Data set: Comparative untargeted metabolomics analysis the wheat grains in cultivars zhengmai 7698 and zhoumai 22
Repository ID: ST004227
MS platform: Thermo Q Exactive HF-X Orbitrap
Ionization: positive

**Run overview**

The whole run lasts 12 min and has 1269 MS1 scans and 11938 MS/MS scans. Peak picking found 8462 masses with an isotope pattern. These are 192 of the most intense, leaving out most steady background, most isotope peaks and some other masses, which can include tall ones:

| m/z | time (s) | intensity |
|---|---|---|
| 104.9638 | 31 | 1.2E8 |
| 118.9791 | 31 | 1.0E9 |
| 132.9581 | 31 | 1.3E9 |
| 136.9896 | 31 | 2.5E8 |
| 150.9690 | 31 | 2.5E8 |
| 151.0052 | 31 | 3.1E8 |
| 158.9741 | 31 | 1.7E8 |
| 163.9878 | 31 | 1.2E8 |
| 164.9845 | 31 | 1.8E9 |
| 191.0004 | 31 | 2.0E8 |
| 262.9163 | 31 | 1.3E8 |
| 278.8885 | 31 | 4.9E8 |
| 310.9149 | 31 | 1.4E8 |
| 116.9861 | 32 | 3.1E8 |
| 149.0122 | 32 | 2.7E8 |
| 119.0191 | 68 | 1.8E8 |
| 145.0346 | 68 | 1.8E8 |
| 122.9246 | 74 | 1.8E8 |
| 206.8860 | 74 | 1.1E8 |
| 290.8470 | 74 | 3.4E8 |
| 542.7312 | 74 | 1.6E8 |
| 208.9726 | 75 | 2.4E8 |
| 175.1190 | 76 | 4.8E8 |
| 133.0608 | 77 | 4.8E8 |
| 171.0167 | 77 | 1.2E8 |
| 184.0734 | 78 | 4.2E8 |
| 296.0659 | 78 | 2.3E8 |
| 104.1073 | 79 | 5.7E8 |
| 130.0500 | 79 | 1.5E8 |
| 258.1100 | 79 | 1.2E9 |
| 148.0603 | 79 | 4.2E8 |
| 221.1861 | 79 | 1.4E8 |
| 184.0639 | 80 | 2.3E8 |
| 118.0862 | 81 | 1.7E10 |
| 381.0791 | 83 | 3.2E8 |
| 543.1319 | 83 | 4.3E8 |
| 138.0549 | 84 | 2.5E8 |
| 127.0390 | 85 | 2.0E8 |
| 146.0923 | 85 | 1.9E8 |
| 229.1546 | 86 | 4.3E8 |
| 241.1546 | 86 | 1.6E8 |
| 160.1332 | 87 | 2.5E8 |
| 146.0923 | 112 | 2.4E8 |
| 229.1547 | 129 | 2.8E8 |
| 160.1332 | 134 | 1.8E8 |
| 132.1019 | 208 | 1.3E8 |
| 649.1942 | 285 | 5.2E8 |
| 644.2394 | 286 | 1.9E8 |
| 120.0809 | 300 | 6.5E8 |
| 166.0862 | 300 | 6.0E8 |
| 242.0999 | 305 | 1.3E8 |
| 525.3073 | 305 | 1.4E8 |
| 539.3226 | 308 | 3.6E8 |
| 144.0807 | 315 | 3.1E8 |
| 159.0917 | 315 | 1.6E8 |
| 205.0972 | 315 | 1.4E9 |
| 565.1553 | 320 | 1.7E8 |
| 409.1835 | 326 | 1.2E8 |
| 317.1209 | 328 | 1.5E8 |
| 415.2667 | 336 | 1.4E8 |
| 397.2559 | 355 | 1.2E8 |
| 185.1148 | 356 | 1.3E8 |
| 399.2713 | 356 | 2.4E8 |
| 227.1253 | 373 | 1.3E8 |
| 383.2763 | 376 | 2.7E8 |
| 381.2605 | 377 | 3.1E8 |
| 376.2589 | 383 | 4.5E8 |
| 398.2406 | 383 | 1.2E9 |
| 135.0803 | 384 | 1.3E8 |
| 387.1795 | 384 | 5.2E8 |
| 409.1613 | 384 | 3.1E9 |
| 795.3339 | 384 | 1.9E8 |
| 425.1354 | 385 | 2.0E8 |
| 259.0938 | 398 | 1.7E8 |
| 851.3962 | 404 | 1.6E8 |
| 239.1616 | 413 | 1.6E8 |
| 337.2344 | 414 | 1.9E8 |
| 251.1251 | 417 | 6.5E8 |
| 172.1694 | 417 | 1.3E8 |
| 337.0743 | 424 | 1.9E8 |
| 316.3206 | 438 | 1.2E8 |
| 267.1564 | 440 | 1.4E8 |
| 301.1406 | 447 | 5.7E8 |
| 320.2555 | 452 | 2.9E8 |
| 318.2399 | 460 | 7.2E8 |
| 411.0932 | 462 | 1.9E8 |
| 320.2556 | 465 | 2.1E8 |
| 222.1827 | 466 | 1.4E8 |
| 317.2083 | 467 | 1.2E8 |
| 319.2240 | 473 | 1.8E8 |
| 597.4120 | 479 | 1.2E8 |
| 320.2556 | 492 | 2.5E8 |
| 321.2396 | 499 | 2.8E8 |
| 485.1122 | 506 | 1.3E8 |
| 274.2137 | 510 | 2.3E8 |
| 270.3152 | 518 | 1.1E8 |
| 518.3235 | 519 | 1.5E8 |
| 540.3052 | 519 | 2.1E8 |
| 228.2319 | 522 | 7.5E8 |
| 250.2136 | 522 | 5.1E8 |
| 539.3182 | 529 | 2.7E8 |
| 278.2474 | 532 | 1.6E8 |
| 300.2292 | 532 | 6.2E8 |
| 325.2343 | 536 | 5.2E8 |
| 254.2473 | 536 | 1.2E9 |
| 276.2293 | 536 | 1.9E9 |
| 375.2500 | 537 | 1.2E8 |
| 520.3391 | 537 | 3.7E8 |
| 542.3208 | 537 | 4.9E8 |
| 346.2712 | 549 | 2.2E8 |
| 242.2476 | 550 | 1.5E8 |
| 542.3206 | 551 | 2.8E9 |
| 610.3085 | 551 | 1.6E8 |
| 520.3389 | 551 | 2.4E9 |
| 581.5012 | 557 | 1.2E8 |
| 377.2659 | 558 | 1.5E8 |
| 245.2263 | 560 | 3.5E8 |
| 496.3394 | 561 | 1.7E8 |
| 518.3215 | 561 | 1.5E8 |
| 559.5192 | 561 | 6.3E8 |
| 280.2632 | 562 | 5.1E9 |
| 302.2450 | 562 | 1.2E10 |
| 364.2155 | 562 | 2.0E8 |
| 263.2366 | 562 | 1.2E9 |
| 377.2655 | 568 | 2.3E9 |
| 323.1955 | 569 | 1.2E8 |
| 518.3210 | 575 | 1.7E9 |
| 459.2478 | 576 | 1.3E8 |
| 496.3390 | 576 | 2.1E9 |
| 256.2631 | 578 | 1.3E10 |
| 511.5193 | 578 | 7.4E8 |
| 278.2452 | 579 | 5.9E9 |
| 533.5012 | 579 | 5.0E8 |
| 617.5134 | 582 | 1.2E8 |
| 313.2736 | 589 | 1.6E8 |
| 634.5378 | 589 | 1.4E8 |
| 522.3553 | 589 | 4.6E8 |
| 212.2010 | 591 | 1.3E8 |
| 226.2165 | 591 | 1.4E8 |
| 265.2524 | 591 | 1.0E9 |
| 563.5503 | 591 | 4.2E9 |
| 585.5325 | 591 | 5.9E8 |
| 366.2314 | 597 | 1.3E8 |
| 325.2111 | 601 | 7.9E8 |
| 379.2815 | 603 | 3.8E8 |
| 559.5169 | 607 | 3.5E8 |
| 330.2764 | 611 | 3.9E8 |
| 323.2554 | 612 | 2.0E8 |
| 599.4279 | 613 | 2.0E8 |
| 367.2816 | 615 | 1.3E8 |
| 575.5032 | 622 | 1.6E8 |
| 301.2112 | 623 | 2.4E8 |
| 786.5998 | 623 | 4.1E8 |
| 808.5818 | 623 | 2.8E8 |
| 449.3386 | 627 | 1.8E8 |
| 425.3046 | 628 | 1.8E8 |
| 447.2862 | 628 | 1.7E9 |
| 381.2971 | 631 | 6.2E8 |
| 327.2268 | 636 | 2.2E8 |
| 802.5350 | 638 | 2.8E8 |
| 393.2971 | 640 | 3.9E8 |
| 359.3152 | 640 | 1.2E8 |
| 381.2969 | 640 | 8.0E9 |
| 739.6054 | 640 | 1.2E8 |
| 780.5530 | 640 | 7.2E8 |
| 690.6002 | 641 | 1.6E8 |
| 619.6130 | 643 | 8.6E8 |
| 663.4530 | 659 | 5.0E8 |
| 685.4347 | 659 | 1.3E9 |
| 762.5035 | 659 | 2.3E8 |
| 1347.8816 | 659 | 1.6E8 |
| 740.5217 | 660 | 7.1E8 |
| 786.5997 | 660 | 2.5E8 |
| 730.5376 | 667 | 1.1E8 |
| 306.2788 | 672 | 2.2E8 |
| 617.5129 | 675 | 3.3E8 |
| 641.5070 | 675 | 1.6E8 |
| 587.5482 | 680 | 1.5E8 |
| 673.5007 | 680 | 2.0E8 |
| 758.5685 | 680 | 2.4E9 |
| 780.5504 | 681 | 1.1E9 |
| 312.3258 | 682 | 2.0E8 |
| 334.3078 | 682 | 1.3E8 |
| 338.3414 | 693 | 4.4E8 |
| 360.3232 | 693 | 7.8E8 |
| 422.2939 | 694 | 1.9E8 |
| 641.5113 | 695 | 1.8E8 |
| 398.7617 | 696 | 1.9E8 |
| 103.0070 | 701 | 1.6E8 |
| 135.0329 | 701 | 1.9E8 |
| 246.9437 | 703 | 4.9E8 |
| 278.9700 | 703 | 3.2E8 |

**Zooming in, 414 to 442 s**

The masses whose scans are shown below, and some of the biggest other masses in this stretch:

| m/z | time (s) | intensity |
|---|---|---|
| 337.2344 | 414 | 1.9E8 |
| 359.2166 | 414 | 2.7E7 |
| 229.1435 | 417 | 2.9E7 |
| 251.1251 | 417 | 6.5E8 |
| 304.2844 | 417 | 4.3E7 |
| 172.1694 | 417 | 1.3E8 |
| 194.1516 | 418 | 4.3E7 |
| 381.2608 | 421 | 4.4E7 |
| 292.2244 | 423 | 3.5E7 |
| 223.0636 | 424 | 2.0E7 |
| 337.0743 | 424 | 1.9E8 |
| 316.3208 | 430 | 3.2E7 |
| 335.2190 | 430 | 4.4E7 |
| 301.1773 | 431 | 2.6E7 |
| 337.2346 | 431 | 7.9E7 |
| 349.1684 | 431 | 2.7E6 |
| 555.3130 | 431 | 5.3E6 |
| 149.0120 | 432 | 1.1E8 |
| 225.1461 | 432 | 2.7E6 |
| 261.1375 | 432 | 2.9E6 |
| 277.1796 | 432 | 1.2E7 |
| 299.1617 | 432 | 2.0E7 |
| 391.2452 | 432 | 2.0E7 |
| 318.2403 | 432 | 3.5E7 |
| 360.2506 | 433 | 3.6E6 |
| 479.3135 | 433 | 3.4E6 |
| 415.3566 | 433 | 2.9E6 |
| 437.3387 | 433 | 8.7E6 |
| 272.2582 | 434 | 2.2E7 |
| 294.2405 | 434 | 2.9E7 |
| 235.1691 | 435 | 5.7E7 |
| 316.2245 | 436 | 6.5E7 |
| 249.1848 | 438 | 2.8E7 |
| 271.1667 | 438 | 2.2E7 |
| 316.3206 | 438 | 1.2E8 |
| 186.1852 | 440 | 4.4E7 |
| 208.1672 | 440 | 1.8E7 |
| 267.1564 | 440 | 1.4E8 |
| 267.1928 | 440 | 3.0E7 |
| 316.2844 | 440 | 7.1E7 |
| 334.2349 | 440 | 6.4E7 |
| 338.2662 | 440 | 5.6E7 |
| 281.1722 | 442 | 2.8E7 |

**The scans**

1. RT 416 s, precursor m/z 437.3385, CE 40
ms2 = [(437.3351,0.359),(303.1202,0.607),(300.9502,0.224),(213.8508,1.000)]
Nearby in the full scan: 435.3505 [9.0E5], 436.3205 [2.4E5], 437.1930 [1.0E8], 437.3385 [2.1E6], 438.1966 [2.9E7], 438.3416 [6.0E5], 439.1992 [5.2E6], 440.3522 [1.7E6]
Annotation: The ion is C28H46NaO2+. This ion alone may not settle the call. The spectrum may be mixed.

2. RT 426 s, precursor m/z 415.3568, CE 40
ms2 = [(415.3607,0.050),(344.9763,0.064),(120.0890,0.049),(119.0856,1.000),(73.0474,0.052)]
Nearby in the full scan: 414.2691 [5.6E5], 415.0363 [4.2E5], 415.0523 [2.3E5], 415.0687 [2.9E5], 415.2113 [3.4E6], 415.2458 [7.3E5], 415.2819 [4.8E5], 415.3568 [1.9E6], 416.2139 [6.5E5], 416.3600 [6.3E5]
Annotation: C28H47O2+; most likely C28H46O2 as [M+H]+. No structure assigned. The spectrum may be mixed.
Annotated peaks:
  415.3607 precursor
  119.0856 C9H11+

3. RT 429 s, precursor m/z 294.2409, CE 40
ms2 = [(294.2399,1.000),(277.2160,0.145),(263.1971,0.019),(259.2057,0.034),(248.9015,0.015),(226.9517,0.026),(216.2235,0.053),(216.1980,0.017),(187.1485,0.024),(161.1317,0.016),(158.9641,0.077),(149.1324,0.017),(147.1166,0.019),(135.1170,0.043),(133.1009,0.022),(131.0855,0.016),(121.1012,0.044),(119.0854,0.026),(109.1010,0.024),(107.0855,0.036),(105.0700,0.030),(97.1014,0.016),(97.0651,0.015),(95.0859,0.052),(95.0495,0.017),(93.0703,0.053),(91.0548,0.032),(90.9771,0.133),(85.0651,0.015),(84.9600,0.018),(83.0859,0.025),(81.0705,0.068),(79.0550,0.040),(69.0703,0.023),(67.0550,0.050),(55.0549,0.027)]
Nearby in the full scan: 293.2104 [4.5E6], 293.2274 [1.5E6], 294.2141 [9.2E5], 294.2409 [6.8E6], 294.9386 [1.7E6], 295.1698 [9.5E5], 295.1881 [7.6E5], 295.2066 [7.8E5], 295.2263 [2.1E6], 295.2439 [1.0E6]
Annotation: [M+Na]+ of C16H33NO2; probably 2-(Dodecyldimethylammonio)acetate, CCCCCCCCCCCC[N+](C)(C)CC(=O)[O-] or a near isomer. Class: Carboxylic acids and derivatives. This ion alone may not settle the call.
Annotated peaks:
  294.2399 precursor
  277.2160 C16H30NaO2+
  149.1324 C11H17+
  147.1166 C11H15+
  135.1170 C10H15+
  133.1009 C10H13+
  121.1012 C9H13+
  119.0854 C9H11+
  109.1010 C8H13+
  107.0855 C8H11+
  105.0700 C8H9+
  97.1014 C7H13+
  97.0651 C6H9O+
  95.0859 C7H11+
  95.0495 C6H7O+
  93.0703 C7H9+
  91.0548 C7H7+
  85.0651 C5H9O+
  83.0859 C6H11+
  81.0705 C6H9+
  79.0550 C6H7+
  69.0703 C5H9+
  67.0550 C5H7+
  55.0549 C4H7+

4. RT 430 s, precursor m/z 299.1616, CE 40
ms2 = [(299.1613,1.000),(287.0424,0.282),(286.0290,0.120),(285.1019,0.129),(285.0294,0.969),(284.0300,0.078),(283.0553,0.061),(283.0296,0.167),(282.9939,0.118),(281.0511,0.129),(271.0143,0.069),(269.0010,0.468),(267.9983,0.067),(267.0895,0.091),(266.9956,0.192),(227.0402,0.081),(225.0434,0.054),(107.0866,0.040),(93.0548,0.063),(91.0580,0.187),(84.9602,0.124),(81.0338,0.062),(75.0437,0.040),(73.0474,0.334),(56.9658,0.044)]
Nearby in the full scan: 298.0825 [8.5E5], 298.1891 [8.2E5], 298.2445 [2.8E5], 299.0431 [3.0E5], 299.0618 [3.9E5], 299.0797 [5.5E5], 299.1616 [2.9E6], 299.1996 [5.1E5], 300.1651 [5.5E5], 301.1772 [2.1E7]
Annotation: The ion is C17H24NaO3+. This ion alone may not settle the call. Much of the strong signal is not assigned to this ion.

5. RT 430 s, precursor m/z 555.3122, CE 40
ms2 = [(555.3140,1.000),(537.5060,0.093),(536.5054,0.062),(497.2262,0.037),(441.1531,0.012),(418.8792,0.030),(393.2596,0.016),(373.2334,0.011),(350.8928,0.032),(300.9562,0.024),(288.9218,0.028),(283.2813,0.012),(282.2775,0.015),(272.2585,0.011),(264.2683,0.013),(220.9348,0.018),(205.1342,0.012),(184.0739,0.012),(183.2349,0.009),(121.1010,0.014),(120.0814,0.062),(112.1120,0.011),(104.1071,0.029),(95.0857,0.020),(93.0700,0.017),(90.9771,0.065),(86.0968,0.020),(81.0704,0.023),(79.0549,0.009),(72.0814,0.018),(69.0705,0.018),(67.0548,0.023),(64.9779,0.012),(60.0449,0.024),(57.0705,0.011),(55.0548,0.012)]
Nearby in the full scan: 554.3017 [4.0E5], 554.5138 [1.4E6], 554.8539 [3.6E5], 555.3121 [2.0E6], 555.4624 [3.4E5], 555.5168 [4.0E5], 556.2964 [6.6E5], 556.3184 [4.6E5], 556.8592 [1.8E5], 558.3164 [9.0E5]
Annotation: Neutral losses: C6H10O5 to 393.2596. By mass alone: 121.1010 C9H13+, 120.0814 C8H10N+, 112.1120 C7H14N+, 104.1071 C5H14NO+, 95.0857 C7H11+, 93.0700 C7H9+, 86.0968 C5H12N+, 81.0704 C6H9+, 79.0549 C6H7+, 72.0814 C4H10N+, 69.0705 C5H9+, 67.0548 C5H7+, 60.0449 C2H6NO+, 57.0705 C4H9+, 55.0548 C4H7+. Formula: undetermined. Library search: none.

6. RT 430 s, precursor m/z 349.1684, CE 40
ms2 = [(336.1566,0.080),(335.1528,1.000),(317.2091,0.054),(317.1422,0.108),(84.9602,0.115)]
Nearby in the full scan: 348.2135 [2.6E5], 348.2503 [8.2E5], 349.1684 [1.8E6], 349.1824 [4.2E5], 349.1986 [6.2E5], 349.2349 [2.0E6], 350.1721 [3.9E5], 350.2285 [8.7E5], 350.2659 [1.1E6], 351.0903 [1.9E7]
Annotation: Formula candidates: C16H29O6S+, score 0.11. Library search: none. The spectrum may be mixed.

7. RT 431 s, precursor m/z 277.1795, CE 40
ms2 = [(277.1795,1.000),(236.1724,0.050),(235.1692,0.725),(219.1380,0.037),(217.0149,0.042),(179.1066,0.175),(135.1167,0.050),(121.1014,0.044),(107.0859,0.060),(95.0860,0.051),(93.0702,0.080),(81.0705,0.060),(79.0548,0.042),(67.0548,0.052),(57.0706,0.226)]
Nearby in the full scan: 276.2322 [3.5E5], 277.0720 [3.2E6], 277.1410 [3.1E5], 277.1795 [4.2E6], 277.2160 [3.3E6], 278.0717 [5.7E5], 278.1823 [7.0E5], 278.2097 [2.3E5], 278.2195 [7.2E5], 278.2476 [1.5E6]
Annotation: The ion is C17H25O3+.
Annotated peaks:
  277.1795 precursor
  235.1692 C15H23O2+
  219.1380 C14H19O2+
  179.1066 C11H15O2+
  135.1167 C10H15+
  121.1014 C9H13+
  107.0859 C8H11+
  95.0860 C7H11+
  93.0702 C7H9+
  81.0705 C6H9+
  79.0548 C6H7+
  67.0548 C5H7+
  57.0706 C4H9+

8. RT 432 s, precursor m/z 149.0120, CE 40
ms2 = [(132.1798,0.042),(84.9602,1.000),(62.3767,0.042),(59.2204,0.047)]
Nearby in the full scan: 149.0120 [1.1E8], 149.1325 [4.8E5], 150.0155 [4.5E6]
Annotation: Likely calcium adduct ion: CaC3H9O4+. A better scan would help confirm this.

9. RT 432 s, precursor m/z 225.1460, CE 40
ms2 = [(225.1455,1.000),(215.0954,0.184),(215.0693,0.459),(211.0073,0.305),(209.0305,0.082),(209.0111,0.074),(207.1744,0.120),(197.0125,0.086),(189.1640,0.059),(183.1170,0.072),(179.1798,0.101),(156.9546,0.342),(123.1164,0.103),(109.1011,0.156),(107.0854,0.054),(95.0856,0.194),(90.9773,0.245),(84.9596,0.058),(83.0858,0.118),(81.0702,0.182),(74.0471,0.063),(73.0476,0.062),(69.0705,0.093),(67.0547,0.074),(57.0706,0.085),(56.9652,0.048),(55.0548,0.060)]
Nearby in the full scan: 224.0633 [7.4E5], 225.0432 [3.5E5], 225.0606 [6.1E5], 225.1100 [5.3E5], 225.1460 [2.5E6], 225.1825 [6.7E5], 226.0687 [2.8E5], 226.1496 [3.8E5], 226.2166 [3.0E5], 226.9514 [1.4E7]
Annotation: By mass alone: 83.0858 C6H11+, 69.0705 C5H9+, 57.0706 C4H9+, 55.0548 C4H7+. Formula: undetermined. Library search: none. The spectrum may be mixed.

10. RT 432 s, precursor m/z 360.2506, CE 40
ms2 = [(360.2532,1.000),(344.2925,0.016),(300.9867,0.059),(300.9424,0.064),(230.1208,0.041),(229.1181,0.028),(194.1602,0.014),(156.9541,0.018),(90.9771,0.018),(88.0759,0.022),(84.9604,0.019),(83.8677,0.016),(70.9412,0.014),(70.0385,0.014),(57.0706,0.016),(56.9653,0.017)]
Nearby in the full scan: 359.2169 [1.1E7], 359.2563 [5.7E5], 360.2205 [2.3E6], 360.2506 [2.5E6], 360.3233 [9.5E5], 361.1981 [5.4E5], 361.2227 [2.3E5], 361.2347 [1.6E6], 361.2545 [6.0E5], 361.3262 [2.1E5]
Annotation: Best ion formula, uncertain: C20H35NNaO3+. This ion alone may not settle the call. The spectrum may be mixed.

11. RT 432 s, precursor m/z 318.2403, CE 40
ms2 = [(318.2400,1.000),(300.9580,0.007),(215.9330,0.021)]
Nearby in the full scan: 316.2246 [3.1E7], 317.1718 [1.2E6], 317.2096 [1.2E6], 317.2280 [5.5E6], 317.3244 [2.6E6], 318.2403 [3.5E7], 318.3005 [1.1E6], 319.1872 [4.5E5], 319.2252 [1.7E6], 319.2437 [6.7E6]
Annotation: Best ion formula, uncertain: C18H33NNaO2+. This ion alone may not settle the call.

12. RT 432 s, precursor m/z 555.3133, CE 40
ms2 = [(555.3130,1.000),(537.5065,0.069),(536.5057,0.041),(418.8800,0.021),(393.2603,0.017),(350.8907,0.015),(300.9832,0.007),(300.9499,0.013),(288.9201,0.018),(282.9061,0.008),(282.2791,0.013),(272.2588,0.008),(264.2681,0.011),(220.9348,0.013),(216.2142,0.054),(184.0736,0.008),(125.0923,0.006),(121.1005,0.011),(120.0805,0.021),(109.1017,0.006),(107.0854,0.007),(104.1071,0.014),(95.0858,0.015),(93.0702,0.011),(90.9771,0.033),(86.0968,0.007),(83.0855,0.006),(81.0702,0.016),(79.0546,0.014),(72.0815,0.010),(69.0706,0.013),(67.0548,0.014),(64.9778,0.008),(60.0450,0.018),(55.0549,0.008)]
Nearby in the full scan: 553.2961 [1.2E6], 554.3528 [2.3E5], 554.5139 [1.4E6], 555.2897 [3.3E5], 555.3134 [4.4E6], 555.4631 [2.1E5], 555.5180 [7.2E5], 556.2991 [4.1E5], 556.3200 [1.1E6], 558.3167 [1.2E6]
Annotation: Neutral losses: C6H10O5 to 393.2603. By mass alone: 120.0805 C8H10N+, 109.1017 C8H13+, 107.0854 C8H11+, 104.1071 C5H14NO+, 95.0858 C7H11+, 93.0702 C7H9+, 86.0968 C5H12N+, 83.0855 C6H11+, 81.0702 C6H9+, 79.0546 C6H7+, 72.0815 C4H10N+, 69.0706 C5H9+, 67.0548 C5H7+, 60.0450 C2H6NO+, 55.0549 C4H7+. Formula: undetermined. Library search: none.

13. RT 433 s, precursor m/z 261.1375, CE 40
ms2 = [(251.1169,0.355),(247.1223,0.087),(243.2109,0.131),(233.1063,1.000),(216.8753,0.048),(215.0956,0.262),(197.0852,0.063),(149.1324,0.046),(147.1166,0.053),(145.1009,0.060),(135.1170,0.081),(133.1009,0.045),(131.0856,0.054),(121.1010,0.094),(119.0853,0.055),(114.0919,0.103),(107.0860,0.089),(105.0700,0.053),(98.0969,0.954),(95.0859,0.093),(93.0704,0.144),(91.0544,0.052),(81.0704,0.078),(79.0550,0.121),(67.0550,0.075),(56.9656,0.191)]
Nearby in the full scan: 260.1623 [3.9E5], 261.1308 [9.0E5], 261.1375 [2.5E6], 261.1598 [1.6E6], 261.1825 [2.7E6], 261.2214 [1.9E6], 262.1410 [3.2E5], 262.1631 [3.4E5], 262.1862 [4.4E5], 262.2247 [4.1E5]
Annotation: Neutral losses: C2H4 to 233.1063. By mass alone: 145.1009 C11H13+, 135.1170 C10H15+, 131.0856 C10H11+, 121.1010 C9H13+, 119.0853 C9H11+, 114.0919 C6H12NO+, 107.0860 C8H11+, 105.0700 C8H9+, 98.0969 C6H12N+, 95.0859 C7H11+, 93.0704 C7H9+, 91.0544 C7H7+, 81.0704 C6H9+, 79.0550 C6H7+, 67.0550 C5H7+. Formula: undetermined. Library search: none. The spectrum may be mixed.

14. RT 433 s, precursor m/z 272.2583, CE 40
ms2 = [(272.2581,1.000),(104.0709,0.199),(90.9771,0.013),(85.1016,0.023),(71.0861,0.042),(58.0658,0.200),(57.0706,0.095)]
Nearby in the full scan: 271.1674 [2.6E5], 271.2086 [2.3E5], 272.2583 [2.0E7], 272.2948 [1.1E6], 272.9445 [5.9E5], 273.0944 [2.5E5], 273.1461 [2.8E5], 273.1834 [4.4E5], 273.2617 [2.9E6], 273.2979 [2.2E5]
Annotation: Comes out with scan 3, and the two masses fit one molecule, C16H33NO2, as [M+Na]+ there and [M+H]+ here. [M+H]+ of C16H33NO2; probably 2-(Dodecyldimethylammonio)acetate, CCCCCCCCCCCC[N+](C)(C)CC(=O)[O-] or a near isomer. Class: Carboxylic acids and derivatives.
Annotated peaks:
  272.2581 precursor
  104.0709 C4H10NO2+
  85.1016 C6H13+
  71.0861 C5H11+
  58.0658 C3H8N+
  57.0706 C4H9+

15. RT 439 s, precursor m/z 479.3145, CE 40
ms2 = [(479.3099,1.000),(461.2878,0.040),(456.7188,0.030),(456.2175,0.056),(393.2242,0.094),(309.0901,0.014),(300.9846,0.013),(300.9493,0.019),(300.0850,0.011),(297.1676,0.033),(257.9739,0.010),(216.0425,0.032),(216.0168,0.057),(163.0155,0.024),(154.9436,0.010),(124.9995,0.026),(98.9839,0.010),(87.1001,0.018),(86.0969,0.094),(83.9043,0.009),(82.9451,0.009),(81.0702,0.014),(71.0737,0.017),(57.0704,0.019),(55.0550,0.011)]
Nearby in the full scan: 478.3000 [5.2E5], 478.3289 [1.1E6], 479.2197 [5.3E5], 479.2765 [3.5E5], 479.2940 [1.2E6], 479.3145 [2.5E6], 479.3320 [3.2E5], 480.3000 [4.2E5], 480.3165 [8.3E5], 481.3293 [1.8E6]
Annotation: By mass alone: 86.0969 C5H12N+, 81.0702 C6H9+, 57.0704 C4H9+, 55.0550 C4H7+. Formula: undetermined. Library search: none.

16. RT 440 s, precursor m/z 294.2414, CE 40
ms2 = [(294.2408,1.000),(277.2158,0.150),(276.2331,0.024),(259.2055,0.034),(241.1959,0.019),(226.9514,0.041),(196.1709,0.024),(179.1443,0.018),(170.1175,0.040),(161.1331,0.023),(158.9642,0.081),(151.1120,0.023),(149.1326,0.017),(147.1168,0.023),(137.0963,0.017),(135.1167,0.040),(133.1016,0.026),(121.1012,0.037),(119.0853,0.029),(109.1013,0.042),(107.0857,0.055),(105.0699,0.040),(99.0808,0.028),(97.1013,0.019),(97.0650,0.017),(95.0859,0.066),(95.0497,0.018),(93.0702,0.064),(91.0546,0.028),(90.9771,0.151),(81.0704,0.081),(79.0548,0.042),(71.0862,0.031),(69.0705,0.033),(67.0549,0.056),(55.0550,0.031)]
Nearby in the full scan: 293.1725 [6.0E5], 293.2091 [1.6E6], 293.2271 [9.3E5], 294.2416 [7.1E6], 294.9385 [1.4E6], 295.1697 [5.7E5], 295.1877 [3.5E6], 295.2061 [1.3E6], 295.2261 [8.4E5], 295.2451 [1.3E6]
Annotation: Neutral losses: NH3 to 277.2158, H2O + NH3 to 259.2055. By mass alone: 161.1331 C12H17+, 149.1326 C11H17+, 147.1168 C11H15+, 135.1167 C10H15+, 133.1016 C10H13+, 121.1012 C9H13+, 119.0853 C9H11+, 109.1013 C8H13+, 107.0857 C8H11+, 105.0699 C8H9+, 99.0808 C6H11O+, 97.1013 C7H13+, 97.0650 C6H9O+, 95.0859 C7H11+, 95.0497 C6H7O+, 93.0702 C7H9+, 91.0546 C7H7+, 81.0704 C6H9+, 79.0548 C6H7+, 71.0862 C5H11+, 69.0705 C5H9+, 67.0549 C5H7+, 55.0550 C4H7+. Formula: undetermined. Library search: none.

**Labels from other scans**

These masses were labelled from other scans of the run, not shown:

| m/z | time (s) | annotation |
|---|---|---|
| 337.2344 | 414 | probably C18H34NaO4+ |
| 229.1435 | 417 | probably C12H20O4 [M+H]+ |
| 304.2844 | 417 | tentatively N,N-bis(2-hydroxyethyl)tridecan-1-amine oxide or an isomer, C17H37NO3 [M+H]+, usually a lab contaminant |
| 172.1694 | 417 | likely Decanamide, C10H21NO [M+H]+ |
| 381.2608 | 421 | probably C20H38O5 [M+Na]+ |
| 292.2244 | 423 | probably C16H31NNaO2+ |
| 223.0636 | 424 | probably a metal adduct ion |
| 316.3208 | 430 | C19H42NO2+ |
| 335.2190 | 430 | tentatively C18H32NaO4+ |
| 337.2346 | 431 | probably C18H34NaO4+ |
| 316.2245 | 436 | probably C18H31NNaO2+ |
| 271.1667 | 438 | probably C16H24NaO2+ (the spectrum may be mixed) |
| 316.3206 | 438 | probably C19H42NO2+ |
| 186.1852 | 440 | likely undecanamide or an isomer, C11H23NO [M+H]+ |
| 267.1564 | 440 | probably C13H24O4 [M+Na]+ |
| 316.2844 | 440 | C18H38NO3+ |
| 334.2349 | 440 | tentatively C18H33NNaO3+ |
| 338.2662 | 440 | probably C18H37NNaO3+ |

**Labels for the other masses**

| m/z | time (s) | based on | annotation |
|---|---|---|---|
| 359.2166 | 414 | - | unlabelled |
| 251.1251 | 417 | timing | probably [M+Na]+ of the molecule that gives 229.1435 (C12H20O4) |
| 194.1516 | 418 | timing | probably [M+Na]+ of the molecule that gives 172.1694 (likely Decanamide) |
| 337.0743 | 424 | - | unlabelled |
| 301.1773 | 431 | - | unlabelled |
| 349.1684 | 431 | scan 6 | unlabelled |
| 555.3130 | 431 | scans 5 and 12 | unlabelled |
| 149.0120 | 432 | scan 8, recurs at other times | probably a calcium adduct ion (perhaps background, or a peak's tail) |
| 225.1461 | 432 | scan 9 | unlabelled |
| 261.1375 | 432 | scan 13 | unlabelled |
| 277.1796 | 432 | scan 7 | C17H25O3+ |
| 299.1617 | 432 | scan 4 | probably C17H24NaO3+ (the spectrum may be mixed) |
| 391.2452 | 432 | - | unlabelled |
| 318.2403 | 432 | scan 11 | tentatively C18H33NNaO2+ |
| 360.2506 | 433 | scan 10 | tentatively C20H35NNaO3+ (the spectrum may be mixed) |
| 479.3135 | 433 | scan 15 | unlabelled |
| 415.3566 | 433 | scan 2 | probably C28H46O2 [M+H]+ (the spectrum may be mixed) |
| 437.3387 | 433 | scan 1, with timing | probably [M+Na]+ of the molecule that gives 415.3566 (C28H46O2) |
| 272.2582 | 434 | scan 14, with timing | probably [M+H]+ of the molecule that gives 294.2405 (likely 2-(Dodecyldimethylammonio)acetate or an isomer), usually a lab contaminant |
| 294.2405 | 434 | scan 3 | likely 2-(Dodecyldimethylammonio)acetate or an isomer, C16H33NO2 [M+Na]+, usually a lab contaminant |
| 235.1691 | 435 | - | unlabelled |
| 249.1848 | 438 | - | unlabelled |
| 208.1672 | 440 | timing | probably [M+Na]+ of the molecule that gives 186.1852 (likely undecanamide or an isomer) |
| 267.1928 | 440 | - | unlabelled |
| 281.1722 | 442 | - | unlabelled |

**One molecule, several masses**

- At 417 s, 2 masses probably come from one molecule, C12H20O4: 229.1435 [M+H]+ and 251.1251 [M+Na]+.
- At 417 s, 2 masses probably come from one molecule, likely Decanamide (C10H21NO): 172.1694 [M+H]+ and 194.1516 [M+Na]+.
- At 433 s, 2 masses probably come from one molecule, C28H46O2: 415.3566 [M+H]+ and 437.3387 [M+Na]+.
- At 434 s, 2 masses probably come from one molecule, likely 2-(Dodecyldimethylammonio)acetate or an isomer (C16H33NO2), usually a lab contaminant: 294.2405 [M+Na]+ and 272.2582 [M+H]+.
- At 440 s, 2 masses probably come from one molecule, likely undecanamide or an isomer (C11H23NO): 186.1852 [M+H]+ and 208.1672 [M+Na]+.